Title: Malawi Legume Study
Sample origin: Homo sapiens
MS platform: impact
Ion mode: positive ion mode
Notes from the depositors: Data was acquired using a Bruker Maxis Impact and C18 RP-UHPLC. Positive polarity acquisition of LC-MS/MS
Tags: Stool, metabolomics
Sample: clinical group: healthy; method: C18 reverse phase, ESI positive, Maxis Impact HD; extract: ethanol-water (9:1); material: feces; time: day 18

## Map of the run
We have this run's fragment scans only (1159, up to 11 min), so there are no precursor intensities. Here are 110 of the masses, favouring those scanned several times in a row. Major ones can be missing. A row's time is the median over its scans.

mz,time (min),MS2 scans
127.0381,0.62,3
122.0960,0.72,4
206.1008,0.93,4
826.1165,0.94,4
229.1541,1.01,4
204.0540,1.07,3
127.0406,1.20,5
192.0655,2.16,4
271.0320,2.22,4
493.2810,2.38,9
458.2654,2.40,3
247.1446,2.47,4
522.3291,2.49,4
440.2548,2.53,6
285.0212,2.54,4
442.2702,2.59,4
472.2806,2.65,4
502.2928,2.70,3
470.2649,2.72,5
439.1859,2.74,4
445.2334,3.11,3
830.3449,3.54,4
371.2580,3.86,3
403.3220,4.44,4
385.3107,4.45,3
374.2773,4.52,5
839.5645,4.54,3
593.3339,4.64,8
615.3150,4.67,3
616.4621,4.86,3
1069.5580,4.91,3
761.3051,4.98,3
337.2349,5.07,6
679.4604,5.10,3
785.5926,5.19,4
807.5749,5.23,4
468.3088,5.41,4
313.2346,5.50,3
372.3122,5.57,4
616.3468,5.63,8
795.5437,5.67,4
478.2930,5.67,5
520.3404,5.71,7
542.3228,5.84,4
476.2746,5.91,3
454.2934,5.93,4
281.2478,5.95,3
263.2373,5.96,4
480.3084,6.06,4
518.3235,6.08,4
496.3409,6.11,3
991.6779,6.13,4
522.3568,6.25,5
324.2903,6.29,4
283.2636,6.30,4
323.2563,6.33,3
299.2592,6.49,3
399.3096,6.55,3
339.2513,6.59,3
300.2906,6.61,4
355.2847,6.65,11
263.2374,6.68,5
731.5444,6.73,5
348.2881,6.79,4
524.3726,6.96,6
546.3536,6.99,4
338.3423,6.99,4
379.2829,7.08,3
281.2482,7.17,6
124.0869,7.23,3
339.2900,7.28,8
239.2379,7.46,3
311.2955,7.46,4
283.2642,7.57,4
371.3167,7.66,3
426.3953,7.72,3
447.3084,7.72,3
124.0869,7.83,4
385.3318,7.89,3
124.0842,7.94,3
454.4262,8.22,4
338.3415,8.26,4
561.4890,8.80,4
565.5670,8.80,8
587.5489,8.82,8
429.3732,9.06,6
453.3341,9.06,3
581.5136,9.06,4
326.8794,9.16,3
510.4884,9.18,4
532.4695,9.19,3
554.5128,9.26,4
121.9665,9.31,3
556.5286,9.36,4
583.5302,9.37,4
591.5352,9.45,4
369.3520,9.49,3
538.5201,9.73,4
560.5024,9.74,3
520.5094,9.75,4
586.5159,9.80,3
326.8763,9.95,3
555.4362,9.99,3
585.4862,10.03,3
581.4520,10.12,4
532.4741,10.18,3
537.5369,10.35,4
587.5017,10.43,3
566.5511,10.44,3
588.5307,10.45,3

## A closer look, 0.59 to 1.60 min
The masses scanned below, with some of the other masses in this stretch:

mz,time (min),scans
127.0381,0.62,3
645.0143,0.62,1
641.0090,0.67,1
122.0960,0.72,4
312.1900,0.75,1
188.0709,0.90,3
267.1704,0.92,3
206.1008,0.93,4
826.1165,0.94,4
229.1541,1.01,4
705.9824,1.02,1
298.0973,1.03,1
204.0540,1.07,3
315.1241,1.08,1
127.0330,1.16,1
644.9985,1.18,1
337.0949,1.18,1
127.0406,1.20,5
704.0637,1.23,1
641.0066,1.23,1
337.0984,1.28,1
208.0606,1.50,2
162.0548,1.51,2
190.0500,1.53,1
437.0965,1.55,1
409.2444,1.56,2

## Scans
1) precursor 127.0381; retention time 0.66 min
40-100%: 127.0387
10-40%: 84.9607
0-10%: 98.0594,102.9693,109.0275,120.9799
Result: Reads as inorganic or metal-containing ion. Confidence 0.80.

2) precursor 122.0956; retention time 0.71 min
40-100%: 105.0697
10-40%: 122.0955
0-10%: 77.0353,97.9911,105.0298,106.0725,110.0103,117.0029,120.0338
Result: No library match. Formula: undetermined. Losses from the precursor: NH3 to 105.0697. Fragments with one fitting formula: 105.0697 C8H9+.

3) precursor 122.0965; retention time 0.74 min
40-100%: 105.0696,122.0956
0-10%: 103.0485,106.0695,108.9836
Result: Ion formula C8H12N+; adduct and structure open. Confidence 1.00.
Peak assignments:
  m/z 122.0956 C8H12N+ precursor
  m/z 105.0696 C8H9+

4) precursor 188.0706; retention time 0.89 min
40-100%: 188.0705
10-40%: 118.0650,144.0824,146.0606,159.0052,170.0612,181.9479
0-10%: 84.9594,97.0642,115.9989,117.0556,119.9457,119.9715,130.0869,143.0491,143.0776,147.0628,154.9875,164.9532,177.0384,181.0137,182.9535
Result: Ion formula C11H10NO2+; adduct and structure open.

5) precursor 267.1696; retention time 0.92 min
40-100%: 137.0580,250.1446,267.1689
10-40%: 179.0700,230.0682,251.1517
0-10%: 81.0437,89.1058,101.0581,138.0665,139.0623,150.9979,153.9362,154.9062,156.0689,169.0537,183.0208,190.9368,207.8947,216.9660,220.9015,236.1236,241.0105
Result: Tentatively COc1cc(CCC(=O)NCCCCN)ccc1O (C14H22N2O3, [M+H]+). Confidence 0.64. Class: Phenols.
Ranked candidates for C14H22N2O3 [M+H]+:
  COc1cc(CCC(=O)NCCCCN)ccc1O (0.64)
  none of these (0.36)
Peak assignments:
  m/z 267.1689 C14H23N2O3+ precursor
  m/z 251.1517 C14H21NO3+•
  m/z 250.1446 C14H20NO3+
  m/z 179.0700 C10H11O3+

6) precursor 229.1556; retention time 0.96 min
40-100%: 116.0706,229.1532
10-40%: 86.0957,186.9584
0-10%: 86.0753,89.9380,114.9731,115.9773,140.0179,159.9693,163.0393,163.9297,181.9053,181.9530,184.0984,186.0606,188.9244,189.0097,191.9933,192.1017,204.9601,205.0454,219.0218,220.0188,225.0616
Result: C11H21N2O3+; most likely C11H20N2O3 as [M+H]+. No structure assigned. Confidence 0.90. Class: Carboxylic acids and derivatives. A better scan would help confirm this.
Ranked candidates for C11H20N2O3 [M+H]+:
  H-Ile-Pro-OH, CCC(C)C(N)C(=O)N1CCCC1C(=O)O (0.17)
  Leucylproline, CC(C)CC(N)C(=O)N1CCCC1C(=O)O (0.06)
  none of these (0.77)
Peak assignments:
  m/z 229.1532 C11H21N2O3+ precursor
  m/z 116.0706 C5H10NO2+
  m/z 86.0957 C5H12N+

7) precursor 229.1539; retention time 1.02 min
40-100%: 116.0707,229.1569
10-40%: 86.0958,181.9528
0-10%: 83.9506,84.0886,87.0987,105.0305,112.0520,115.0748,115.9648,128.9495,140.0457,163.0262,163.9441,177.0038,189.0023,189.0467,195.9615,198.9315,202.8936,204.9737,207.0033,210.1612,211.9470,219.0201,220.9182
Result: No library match. Formula: undetermined. Fragments with one fitting formula: 116.0707 C5H10NO2+, 86.0958 C5H12N+. Possible markers: 86.0958 (leucine or isoleucine immonium).

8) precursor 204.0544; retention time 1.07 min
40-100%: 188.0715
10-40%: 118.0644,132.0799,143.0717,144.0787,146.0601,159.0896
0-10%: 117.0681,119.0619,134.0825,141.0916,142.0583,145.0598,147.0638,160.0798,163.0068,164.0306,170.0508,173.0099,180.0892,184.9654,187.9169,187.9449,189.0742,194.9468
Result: Likely calcium adduct ion: CaC6H14NO4+. Confidence 0.66.

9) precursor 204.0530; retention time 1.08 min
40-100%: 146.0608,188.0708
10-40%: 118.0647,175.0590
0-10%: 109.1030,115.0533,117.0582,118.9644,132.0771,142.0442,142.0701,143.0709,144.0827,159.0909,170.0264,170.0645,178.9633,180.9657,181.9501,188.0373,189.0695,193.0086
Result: Likely calcium adduct ion: CaC6H14NO4+. Confidence 0.66.

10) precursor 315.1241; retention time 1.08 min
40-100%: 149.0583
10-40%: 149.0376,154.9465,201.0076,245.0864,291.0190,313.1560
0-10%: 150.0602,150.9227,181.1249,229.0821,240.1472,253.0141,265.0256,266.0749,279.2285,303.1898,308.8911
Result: Ion formula probably C18H19O5+. A better scan would help confirm this.

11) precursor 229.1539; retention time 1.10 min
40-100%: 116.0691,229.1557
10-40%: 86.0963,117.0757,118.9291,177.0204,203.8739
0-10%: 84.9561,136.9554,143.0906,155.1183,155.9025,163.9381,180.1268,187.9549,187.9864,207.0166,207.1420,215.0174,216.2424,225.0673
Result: Ion formula probably C11H21N2O3+. A better scan would help confirm this.

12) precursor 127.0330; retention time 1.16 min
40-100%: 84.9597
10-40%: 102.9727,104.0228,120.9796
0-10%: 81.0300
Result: Reads as inorganic or metal-containing ion. Confidence 0.80.

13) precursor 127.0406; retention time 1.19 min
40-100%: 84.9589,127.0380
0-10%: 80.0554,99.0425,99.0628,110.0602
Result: Reads as inorganic or metal-containing ion. A better scan would help confirm this. Confidence 0.65.

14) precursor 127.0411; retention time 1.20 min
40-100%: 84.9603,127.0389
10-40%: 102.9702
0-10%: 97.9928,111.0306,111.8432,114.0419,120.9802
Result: Reads as inorganic or metal-containing ion. A better scan would help confirm this. Confidence 0.74.

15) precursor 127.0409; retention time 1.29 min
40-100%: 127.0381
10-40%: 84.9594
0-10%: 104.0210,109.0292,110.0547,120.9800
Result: Reads as inorganic or metal-containing ion. A better scan would help confirm this. Confidence 0.78.

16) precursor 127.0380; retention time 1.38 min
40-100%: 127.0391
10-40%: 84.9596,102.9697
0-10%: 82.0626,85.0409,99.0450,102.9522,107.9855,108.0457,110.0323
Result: Reads as inorganic or metal-containing ion. Confidence 0.80.

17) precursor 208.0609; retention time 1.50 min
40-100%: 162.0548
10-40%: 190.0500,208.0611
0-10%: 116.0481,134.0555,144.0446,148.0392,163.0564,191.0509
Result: C10H10NO4+; most likely C10H9NO4 as [M+H]+. No structure assigned. Confidence 0.98.
Ranked candidates for C10H9NO4 [M+H]+:
  2-(6-hydroxy-2-oxo-1,3-dihydroindol-3-yl)acetic acid, O=C(O)CC1C(=O)Nc2cc(O)ccc21 (0.08)
  2-(7-hydroxy-2-oxo-1,3-dihydroindol-3-yl)acetic acid, O=C(O)CC1C(=O)Nc2c(O)cccc21 (0.07)
  2-(5-hydroxy-2-oxo-1,3-dihydroindol-3-yl)acetic acid, O=C(O)CC1C(=O)Nc2ccc(O)cc21 (in silico) (0.05)
  none of these (0.80)
Peak assignments:
  m/z 208.0611 C10H10NO4+ precursor
  m/z 190.0500 C10H8NO3+
  m/z 162.0548 C9H8NO2+
  m/z 144.0446 C9H6NO+

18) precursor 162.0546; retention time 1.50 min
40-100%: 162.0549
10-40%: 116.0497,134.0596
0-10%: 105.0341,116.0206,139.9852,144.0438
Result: Ion formula C9H8NO2+; adduct and structure open. May be an in-source fragment. Confidence 1.00.
Peak assignments:
  m/z 162.0549 C9H8NO2+ precursor
  m/z 144.0438 C9H6NO+
  m/z 134.0596 C8H8NO+
  m/z 116.0497 C8H6N+
  m/z 105.0341 C7H5O+

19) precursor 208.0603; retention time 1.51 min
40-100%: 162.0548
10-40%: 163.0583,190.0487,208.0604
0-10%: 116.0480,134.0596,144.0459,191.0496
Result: C10H10NO4+; most likely C10H9NO4 as [M+H]+. No structure assigned. A better scan would help confirm this. Confidence 0.90.
Peak assignments:
  m/z 208.0604 C10H10NO4+ precursor
  m/z 162.0548 C9H8NO2+

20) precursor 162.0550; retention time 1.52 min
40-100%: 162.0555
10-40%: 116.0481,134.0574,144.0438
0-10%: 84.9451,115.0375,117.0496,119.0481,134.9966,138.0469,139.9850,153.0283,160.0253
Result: Ion formula C9H8NO2+; adduct and structure open. A better scan would help confirm this.

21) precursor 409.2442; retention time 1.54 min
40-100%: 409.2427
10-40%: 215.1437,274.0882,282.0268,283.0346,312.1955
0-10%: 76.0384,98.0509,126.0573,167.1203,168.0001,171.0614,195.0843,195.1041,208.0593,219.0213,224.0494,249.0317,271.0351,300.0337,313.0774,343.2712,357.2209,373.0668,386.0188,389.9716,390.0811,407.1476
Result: Ion formula C20H33N4O5+; adduct and structure open. A better scan would help confirm this.

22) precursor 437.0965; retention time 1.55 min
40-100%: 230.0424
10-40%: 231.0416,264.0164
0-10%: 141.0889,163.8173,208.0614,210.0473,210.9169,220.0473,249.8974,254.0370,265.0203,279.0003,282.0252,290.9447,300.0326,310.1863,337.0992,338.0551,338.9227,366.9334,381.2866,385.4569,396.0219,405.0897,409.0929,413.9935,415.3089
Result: Appears at about the same time as scan 17, and the two masses fit one molecule, C10H9NO4, as [M+H]+ there and [2M+Na]+ here. So this ion is probably C20H18N2NaO8+.
Peak assignments:
  m/z 282.0252 C11H8NO8+
  m/z 231.0416 C14H8NaO2+
  m/z 230.0424 C10H9NNaO4+

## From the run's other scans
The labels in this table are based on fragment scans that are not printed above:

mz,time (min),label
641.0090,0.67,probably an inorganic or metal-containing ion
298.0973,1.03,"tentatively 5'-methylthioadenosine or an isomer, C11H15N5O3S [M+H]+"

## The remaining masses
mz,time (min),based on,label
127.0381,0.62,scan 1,probably an inorganic or metal-containing ion
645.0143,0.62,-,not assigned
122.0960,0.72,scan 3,C8H12N+
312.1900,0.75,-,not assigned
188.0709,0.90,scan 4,probably C11H10NO2+
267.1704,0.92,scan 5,"tentatively COc1cc(CCC(=O)NCCCCN)ccc1O, C14H22N2O3 [M+H]+"
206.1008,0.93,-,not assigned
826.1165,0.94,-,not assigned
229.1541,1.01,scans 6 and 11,probably C11H20N2O3 [M+H]+
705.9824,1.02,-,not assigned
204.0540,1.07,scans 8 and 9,probably a calcium adduct ion
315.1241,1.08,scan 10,tentatively C18H19O5+
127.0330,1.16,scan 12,probably an inorganic or metal-containing ion
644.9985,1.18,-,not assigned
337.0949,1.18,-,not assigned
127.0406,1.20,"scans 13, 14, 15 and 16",probably an inorganic or metal-containing ion
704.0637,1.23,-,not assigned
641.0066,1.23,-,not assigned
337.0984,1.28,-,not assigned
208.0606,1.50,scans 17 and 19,probably C10H9NO4 [M+H]+
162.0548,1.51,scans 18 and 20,C9H8NO2+
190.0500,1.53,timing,probably [M+H-H2O]+ of the molecule that gives 208.0606 (C10H9NO4)
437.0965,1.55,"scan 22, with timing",probably [2M+Na]+ of the molecule that gives 208.0606 (C10H9NO4)
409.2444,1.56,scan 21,probably C20H33N4O5+

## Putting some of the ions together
- At 1.50 min, 3 masses probably come from one molecule, C10H9NO4: 208.0606 [M+H]+, 190.0500 [M+H-H2O]+ and 437.0965 [2M+Na]+.